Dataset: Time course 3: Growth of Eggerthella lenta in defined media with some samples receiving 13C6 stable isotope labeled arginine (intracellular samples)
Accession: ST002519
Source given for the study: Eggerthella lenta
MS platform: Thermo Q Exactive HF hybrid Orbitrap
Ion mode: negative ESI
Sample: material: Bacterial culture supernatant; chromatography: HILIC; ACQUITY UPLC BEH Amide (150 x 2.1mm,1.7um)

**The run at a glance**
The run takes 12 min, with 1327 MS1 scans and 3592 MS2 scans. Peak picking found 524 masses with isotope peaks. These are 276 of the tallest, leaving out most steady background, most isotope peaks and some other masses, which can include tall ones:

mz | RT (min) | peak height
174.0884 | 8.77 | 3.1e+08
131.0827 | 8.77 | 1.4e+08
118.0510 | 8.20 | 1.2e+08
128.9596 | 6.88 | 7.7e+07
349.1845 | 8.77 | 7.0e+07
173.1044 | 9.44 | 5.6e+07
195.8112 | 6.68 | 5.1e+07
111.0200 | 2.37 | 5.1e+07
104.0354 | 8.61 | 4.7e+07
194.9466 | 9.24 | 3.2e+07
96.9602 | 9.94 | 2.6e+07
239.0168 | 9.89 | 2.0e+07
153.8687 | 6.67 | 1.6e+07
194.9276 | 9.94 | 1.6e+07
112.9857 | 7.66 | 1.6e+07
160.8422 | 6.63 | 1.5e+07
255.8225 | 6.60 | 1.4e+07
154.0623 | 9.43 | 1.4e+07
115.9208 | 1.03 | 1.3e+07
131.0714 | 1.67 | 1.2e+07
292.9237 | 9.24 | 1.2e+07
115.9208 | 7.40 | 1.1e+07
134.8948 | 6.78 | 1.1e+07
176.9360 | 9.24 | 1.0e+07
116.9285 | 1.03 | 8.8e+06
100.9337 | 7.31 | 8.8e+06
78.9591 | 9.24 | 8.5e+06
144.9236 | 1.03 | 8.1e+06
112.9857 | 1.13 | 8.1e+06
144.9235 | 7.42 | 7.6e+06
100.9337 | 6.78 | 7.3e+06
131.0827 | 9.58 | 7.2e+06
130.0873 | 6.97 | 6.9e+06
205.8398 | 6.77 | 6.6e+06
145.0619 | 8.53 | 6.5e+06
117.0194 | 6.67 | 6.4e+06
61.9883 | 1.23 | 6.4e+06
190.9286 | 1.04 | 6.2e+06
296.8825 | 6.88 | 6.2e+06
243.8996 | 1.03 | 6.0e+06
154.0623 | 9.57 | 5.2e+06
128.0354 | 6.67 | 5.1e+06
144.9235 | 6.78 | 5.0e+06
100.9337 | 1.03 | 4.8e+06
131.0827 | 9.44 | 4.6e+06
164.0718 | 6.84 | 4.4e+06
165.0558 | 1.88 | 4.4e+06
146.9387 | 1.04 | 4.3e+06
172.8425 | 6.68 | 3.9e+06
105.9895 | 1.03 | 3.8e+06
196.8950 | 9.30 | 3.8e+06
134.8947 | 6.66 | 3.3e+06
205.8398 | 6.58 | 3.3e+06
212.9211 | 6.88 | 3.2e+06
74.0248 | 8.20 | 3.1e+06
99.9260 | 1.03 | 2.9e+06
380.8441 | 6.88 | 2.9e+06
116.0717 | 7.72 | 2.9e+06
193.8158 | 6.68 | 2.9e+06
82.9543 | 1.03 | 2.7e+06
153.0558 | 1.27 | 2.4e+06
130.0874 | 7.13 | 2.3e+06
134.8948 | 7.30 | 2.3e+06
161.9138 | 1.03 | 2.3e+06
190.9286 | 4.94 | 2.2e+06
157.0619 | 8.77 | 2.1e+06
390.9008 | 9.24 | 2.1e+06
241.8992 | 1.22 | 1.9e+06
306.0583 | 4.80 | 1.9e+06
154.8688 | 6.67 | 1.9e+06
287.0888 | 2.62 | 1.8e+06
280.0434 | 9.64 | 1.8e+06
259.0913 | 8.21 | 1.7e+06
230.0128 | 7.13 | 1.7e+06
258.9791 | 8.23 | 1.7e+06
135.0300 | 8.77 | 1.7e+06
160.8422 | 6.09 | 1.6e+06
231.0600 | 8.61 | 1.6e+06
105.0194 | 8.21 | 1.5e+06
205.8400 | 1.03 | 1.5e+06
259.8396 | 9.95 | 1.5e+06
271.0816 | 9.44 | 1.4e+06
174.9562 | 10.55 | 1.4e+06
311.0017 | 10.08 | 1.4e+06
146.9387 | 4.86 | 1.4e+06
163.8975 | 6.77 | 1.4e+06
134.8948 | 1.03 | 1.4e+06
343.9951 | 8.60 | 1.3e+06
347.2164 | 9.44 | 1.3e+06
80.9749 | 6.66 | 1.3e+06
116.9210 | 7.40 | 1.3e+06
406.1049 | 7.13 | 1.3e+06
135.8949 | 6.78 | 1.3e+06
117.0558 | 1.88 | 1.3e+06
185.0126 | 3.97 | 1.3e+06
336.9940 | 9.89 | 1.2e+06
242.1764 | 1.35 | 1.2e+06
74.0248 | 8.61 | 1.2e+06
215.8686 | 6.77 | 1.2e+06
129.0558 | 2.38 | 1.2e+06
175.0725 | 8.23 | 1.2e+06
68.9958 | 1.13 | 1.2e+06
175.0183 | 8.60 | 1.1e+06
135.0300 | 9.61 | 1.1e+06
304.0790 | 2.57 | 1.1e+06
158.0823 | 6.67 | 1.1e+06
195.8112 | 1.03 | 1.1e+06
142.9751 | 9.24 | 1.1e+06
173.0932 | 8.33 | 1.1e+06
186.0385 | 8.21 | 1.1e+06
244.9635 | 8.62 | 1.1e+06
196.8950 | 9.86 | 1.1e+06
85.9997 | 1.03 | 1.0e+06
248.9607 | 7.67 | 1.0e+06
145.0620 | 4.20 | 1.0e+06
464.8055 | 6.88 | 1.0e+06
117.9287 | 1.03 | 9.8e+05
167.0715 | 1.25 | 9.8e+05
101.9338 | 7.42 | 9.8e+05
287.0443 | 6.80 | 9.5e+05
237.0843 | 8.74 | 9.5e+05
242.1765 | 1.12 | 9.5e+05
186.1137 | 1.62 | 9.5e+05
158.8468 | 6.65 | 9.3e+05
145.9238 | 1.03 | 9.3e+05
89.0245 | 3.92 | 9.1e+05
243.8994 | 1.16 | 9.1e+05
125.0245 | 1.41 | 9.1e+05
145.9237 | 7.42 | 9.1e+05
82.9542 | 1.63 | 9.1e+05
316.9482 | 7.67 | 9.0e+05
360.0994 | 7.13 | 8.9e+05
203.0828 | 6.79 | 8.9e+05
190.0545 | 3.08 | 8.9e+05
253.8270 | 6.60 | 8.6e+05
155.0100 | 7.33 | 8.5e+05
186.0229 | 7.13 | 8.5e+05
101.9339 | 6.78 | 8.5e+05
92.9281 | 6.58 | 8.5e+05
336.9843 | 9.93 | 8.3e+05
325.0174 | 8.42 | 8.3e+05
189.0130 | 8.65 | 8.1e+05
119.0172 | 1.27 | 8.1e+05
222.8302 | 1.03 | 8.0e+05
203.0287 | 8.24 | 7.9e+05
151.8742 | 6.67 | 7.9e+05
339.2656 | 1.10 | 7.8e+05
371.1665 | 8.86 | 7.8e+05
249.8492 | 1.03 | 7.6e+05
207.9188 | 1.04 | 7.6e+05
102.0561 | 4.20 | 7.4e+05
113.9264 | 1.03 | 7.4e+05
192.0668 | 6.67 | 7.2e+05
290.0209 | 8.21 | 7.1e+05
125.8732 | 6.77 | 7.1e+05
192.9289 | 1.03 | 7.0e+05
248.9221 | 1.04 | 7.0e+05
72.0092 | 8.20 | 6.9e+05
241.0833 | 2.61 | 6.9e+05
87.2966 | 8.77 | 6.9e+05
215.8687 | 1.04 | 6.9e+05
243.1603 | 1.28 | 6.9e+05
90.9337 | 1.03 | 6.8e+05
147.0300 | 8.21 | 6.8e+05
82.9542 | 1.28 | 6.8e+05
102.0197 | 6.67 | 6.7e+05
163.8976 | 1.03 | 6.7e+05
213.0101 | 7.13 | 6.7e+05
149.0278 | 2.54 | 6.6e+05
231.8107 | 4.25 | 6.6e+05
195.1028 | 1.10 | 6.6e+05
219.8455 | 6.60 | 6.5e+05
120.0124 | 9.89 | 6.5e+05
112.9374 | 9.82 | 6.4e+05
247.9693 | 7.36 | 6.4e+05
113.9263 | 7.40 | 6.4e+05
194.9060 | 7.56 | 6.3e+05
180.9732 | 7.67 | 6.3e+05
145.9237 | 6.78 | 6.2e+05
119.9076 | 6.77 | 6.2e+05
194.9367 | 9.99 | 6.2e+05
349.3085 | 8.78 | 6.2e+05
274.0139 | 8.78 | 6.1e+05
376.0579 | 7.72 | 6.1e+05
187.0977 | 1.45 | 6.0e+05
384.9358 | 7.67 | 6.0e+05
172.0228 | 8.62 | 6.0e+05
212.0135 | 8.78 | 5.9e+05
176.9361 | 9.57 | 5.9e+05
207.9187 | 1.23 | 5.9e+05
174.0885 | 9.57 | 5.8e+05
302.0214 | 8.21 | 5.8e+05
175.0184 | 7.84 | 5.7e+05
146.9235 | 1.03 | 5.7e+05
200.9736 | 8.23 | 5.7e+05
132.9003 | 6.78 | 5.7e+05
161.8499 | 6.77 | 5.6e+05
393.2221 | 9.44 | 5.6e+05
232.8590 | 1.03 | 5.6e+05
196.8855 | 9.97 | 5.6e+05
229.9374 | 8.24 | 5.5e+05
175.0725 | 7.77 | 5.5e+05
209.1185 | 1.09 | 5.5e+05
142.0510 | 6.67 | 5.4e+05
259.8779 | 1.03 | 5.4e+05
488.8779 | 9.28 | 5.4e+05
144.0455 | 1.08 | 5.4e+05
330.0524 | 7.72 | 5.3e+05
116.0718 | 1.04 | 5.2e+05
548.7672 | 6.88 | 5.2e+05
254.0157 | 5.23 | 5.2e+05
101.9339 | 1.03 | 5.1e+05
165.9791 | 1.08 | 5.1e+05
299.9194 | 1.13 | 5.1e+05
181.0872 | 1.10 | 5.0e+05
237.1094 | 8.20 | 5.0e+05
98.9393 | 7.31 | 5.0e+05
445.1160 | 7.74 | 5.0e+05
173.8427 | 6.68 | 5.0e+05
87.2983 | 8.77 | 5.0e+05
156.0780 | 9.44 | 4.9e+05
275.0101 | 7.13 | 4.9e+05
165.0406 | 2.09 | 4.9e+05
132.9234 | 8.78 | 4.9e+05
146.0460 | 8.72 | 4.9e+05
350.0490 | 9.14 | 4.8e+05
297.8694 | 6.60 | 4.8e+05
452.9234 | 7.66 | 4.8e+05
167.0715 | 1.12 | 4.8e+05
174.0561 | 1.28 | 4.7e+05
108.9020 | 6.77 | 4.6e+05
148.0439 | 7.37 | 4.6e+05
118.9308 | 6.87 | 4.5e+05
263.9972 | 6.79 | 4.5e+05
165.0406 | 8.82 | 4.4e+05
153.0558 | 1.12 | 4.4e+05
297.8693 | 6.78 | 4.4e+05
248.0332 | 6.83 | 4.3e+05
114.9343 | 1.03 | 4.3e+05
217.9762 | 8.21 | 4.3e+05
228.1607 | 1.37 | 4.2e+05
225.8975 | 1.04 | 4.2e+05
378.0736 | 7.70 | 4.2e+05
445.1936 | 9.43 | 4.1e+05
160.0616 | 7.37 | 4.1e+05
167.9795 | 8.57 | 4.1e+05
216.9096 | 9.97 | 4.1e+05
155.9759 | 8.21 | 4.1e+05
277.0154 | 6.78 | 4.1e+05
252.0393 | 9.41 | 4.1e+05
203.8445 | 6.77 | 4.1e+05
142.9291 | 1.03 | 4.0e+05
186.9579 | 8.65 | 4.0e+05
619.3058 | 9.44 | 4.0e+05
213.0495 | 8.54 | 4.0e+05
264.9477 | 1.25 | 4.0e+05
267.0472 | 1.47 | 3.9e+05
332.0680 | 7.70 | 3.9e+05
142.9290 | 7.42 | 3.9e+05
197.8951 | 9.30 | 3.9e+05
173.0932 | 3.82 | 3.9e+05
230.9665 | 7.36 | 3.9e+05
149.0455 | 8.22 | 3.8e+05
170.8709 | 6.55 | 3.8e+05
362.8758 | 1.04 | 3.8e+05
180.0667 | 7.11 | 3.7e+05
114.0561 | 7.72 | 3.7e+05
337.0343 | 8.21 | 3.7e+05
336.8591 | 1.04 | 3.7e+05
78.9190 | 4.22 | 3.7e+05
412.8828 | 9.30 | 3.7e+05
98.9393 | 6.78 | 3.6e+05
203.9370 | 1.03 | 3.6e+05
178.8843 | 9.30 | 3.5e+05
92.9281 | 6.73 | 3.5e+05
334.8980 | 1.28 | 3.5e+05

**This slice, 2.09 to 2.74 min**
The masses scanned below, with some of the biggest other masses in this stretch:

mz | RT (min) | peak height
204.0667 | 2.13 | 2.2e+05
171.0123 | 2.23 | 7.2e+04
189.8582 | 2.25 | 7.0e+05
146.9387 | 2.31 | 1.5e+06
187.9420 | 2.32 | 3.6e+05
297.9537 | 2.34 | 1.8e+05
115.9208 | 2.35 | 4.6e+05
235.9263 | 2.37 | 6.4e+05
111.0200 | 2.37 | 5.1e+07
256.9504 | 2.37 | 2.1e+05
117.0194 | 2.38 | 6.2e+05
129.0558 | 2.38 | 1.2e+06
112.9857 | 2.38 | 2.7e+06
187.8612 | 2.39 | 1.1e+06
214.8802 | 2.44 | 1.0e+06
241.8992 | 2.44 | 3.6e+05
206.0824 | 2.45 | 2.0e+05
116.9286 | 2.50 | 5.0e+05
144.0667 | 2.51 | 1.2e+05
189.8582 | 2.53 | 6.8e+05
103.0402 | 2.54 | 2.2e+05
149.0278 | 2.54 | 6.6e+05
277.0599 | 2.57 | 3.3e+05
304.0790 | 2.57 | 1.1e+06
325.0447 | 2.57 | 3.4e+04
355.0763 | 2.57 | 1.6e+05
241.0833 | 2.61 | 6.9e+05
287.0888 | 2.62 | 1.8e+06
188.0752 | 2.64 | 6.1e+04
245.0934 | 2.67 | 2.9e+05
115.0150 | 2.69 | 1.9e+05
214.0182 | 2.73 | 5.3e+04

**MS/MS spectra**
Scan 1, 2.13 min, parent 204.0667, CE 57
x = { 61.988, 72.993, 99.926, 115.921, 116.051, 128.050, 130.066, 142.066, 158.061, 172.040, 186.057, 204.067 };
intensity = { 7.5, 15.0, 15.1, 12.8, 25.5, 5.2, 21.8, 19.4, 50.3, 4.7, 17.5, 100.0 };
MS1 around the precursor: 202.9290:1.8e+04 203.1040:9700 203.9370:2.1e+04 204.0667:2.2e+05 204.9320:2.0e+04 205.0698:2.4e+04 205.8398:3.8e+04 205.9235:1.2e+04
Indolelactic acid, C11H11NO3, [M-H]-, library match (level 2). SMILES O=C(O)C(O)Cc1c[nH]c2ccccc12 No standard was run, so an isomer is possible. (Indoles and derivatives).
Peak formulas, by exact mass:
  204.067 C11H10NO3- precursor
  186.057 C11H8NO2- loss of H2O
  158.061 C10H8NO- loss of CH2O2
  142.066 C10H8N- loss of CH2O3
  130.066 C9H8N- loss of C2H2O3
  128.050 C9H6N- loss of C2H4O3
  116.051 C8H6N- loss of C3H4O3
  72.993 C2HO3- loss of C9H9N

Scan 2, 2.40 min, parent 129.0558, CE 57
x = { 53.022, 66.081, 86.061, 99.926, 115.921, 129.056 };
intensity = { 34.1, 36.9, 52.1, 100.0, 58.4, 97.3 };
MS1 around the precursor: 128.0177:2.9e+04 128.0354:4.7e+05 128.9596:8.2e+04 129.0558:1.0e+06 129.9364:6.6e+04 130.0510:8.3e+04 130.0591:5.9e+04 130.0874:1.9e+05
C6H9O3-; most likely C6H10O3 as [M-H]-. No structure assigned. Much of the strong signal is not assigned to this ion.

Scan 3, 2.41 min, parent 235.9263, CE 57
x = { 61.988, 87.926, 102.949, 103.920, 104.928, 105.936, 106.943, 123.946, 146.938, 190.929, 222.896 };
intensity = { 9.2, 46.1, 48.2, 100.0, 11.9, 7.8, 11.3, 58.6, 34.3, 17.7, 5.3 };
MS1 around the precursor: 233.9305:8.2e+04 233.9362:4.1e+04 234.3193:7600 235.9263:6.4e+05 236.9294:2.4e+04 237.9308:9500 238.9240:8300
Likely inorganic or metal-containing ion. (p = 0.80)

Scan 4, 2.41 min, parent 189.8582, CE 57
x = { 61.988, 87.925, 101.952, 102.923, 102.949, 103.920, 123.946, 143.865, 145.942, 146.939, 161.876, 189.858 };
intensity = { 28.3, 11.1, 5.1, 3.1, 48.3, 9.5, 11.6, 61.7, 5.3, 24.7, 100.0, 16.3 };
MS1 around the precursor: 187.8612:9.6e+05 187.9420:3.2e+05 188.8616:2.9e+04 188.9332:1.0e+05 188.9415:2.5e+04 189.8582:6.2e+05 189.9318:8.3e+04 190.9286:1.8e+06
Likely inorganic or metal-containing ion. (p = 0.80)

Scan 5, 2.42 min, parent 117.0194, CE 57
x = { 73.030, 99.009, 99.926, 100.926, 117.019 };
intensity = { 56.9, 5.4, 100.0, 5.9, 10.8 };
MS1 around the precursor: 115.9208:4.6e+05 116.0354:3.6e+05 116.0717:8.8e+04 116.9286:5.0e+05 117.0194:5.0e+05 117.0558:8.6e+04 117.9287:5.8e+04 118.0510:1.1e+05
[M-H]- of C4H6O4, probably Succinic acid, O=C(O)CCC(=O)O. The spectrum may be mixed.

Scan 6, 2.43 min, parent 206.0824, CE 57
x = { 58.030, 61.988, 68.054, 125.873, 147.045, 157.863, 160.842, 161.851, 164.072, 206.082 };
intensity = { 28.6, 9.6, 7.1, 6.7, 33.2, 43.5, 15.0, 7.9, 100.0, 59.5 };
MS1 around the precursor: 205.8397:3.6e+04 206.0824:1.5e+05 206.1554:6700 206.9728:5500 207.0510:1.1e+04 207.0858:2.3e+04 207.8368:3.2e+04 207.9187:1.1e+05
The ion is C11H12NO3-. (p = 0.99). Class: Carboxylic acids and derivatives.
Peak formulas, by exact mass:
  206.082 C11H12NO3- precursor
  164.072 C9H10NO2- loss of C2H2O
  147.045 C9H7O2- loss of C2H5NO
  58.030 C2H4NO- loss of C9H8O2

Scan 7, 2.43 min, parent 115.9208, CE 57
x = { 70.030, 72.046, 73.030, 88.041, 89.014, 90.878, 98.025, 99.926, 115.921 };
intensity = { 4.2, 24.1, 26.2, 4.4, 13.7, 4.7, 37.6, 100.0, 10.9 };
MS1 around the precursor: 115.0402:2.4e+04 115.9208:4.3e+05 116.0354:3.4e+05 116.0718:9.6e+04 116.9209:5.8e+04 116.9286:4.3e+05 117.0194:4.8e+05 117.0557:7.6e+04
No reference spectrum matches. No formula scored well. The spectrum may be mixed.

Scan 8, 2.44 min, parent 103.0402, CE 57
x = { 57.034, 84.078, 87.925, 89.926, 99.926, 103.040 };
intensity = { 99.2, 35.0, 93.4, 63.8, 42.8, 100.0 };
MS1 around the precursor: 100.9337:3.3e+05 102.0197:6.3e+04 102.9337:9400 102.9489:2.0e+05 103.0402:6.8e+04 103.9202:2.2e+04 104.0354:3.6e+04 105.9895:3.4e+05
The ion is C4H7O3-. The spectrum may be mixed.

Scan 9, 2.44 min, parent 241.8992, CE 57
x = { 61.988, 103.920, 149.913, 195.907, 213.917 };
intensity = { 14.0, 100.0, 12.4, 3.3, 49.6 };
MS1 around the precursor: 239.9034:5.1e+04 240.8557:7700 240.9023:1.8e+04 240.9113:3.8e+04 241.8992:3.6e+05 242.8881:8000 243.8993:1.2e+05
Likely inorganic or metal-containing ion. (p = 0.80)

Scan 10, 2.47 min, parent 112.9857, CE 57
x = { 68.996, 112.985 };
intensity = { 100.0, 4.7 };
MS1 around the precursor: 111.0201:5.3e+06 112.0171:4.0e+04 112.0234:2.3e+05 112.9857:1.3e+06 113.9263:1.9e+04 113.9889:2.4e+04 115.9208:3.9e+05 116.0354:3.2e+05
Tentatively Trifluoroacetic acid, O=C(O)C(F)(F)F (C2HF3O2, [M-H]-). (p = 0.68). Class: Carboxylic acids and derivatives. A better scan would help confirm this.
Peak formulas, by exact mass:
  112.985 C2F3O2- precursor
  68.996 CF3- loss of CO2
Ranked candidates for C2HF3O2 [M-H]-:
  Trifluoroacetic acid, O=C(O)C(F)(F)F (0.68)
  2,2-difluoro-2-hydroxyacetyl fluoride, O=C(F)C(O)(F)F (0.03)
  not listed (0.29)

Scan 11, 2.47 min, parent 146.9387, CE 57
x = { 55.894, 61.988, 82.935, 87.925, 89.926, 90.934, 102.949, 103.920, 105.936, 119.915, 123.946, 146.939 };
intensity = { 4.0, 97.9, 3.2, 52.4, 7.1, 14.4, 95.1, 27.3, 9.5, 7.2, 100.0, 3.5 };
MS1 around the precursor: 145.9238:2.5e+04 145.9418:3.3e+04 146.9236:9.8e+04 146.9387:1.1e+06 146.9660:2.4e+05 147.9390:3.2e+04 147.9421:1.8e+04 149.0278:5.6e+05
Likely inorganic or metal-containing ion. (p = 0.80)

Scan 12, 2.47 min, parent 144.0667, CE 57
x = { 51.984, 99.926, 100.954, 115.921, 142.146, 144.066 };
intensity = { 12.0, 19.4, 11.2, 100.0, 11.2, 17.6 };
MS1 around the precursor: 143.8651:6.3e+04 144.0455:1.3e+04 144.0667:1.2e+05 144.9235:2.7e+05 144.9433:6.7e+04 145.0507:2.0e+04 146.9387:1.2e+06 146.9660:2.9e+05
Tentative composition C6H10NO3-. Much of the strong signal is not assigned to this ion.

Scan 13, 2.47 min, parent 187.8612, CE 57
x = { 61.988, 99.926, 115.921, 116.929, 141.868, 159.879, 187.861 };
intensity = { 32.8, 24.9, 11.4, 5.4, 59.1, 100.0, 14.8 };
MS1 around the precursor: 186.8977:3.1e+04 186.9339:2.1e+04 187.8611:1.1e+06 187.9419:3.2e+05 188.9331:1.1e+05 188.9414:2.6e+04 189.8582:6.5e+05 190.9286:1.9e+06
Likely inorganic or metal-containing ion. (p = 0.80)

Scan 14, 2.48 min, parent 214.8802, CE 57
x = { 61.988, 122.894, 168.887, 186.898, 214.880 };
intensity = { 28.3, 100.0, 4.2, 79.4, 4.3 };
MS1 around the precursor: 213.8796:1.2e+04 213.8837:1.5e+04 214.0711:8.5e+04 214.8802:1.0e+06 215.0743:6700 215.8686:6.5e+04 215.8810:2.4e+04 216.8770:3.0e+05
Likely inorganic or metal-containing ion. (p = 0.80)

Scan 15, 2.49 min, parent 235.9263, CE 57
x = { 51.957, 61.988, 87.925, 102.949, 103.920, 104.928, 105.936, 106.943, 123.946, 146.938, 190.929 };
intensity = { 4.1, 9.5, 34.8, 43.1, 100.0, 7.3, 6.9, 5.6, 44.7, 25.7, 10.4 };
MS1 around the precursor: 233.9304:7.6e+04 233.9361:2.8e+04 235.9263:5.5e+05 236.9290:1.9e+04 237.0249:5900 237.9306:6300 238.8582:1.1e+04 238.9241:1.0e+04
Likely inorganic or metal-containing ion. (p = 0.80)

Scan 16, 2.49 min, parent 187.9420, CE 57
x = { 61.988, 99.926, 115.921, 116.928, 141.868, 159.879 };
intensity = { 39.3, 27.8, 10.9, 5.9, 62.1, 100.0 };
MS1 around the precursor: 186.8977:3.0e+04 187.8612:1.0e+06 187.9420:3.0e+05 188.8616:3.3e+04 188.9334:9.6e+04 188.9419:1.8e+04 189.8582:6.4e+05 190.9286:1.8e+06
Likely inorganic or metal-containing ion. (p = 0.80) The spectrum may be mixed.

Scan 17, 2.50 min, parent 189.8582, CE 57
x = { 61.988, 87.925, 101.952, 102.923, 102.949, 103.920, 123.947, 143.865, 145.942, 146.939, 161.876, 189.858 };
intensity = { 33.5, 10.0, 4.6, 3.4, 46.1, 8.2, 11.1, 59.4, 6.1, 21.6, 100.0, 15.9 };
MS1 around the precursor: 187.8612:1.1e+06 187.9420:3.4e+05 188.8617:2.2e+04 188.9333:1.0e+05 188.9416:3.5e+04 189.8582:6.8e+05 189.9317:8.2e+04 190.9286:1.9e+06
Likely inorganic or metal-containing ion. (p = 0.80)

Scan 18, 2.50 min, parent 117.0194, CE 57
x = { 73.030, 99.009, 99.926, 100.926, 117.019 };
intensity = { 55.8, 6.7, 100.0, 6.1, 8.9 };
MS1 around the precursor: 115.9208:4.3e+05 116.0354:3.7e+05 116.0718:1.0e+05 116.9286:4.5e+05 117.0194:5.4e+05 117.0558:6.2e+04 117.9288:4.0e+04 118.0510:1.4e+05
[M-H]- of C4H6O4, probably Succinic acid, O=C(O)CCC(=O)O. The spectrum may be mixed.

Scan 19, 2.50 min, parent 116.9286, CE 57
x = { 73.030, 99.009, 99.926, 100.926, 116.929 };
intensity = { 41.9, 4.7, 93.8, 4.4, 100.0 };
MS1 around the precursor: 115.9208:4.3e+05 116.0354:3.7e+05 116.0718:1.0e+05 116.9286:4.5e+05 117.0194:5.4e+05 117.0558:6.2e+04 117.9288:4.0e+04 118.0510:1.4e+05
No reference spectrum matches. No formula scored well. The spectrum may be mixed.

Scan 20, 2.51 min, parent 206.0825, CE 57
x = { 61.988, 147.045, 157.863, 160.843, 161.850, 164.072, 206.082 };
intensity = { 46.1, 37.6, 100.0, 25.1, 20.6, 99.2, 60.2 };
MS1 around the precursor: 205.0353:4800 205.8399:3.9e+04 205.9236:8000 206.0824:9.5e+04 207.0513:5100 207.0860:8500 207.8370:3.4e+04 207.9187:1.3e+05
The ion is C11H12NO3-. (p = 0.99). Class: Carboxylic acids and derivatives.
Peak formulas, by exact mass:
  206.082 C11H12NO3- precursor
  164.072 C9H10NO2- loss of C2H2O
  147.045 C9H7O2- loss of C2H5NO

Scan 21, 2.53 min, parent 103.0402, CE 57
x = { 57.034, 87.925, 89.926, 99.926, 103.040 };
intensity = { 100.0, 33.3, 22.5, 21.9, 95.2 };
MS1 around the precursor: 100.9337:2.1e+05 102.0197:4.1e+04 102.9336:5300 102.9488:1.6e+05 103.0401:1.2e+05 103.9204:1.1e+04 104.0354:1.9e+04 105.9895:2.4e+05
The ion is C4H7O3-. (p = 1.00).
Peak formulas, by exact mass:
  103.040 C4H7O3- precursor
  57.034 C3H5O- loss of CH2O2

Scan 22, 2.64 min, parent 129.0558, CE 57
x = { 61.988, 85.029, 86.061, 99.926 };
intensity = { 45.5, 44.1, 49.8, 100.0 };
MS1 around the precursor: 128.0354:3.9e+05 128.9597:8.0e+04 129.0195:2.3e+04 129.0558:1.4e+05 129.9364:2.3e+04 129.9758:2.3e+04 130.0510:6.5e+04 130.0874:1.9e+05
Tentative composition C6H9O3-. Much of the strong signal is not assigned to this ion. The spectrum may be mixed.

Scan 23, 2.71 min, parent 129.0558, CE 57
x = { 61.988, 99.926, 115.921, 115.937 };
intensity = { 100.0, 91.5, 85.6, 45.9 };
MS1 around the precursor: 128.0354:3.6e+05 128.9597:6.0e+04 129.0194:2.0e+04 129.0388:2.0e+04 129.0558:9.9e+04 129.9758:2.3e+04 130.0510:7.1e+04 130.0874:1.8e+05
Tentative composition C6H9O3-. Much of the strong signal is not assigned to this ion. The spectrum may be mixed.

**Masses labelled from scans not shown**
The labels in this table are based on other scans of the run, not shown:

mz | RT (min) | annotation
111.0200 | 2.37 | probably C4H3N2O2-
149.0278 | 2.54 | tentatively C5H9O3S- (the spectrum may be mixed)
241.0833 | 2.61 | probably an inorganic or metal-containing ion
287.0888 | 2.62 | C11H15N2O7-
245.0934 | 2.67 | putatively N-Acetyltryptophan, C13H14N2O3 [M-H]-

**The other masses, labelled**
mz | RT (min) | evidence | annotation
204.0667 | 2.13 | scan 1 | putatively Indolelactic acid, C11H11NO3 [M-H]-
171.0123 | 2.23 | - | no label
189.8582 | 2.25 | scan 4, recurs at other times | probably an inorganic or metal-containing ion (perhaps background, or a peak's tail)
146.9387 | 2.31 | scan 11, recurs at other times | probably an inorganic or metal-containing ion (perhaps background, or a peak's tail)
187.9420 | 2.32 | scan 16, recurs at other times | probably an inorganic or metal-containing ion (perhaps background, or a peak's tail)
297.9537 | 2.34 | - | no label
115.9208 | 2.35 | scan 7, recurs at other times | no label (perhaps background, or a peak's tail)
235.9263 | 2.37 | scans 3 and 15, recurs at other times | probably an inorganic or metal-containing ion (perhaps background, or a peak's tail)
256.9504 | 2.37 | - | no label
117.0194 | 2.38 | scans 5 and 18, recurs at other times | likely Succinic acid, C4H6O4 [M-H]- (the spectrum may be mixed) (perhaps background, or a peak's tail)
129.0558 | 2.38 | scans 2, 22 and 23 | probably C6H10O3 [M-H]- (the spectrum may be mixed)
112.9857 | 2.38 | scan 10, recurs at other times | tentatively Trifluoroacetic acid, C2HF3O2 [M-H]-, usually a lab contaminant (perhaps background, or a peak's tail)
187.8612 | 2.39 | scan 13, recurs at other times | probably an inorganic or metal-containing ion (perhaps background, or a peak's tail)
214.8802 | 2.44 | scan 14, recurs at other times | probably an inorganic or metal-containing ion (perhaps background, or a peak's tail)
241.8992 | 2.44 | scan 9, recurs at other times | probably an inorganic or metal-containing ion (perhaps background, or a peak's tail)
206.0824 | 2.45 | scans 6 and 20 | C11H12NO3-
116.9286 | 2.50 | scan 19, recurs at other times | no label (perhaps background, or a peak's tail)
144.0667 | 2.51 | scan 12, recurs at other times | tentatively C6H10NO3- (the spectrum may be mixed) (perhaps background, or a peak's tail)
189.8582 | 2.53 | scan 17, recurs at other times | probably an inorganic or metal-containing ion (perhaps background, or a peak's tail)
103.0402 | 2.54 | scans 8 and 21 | probably C4H7O3- (the spectrum may be mixed)
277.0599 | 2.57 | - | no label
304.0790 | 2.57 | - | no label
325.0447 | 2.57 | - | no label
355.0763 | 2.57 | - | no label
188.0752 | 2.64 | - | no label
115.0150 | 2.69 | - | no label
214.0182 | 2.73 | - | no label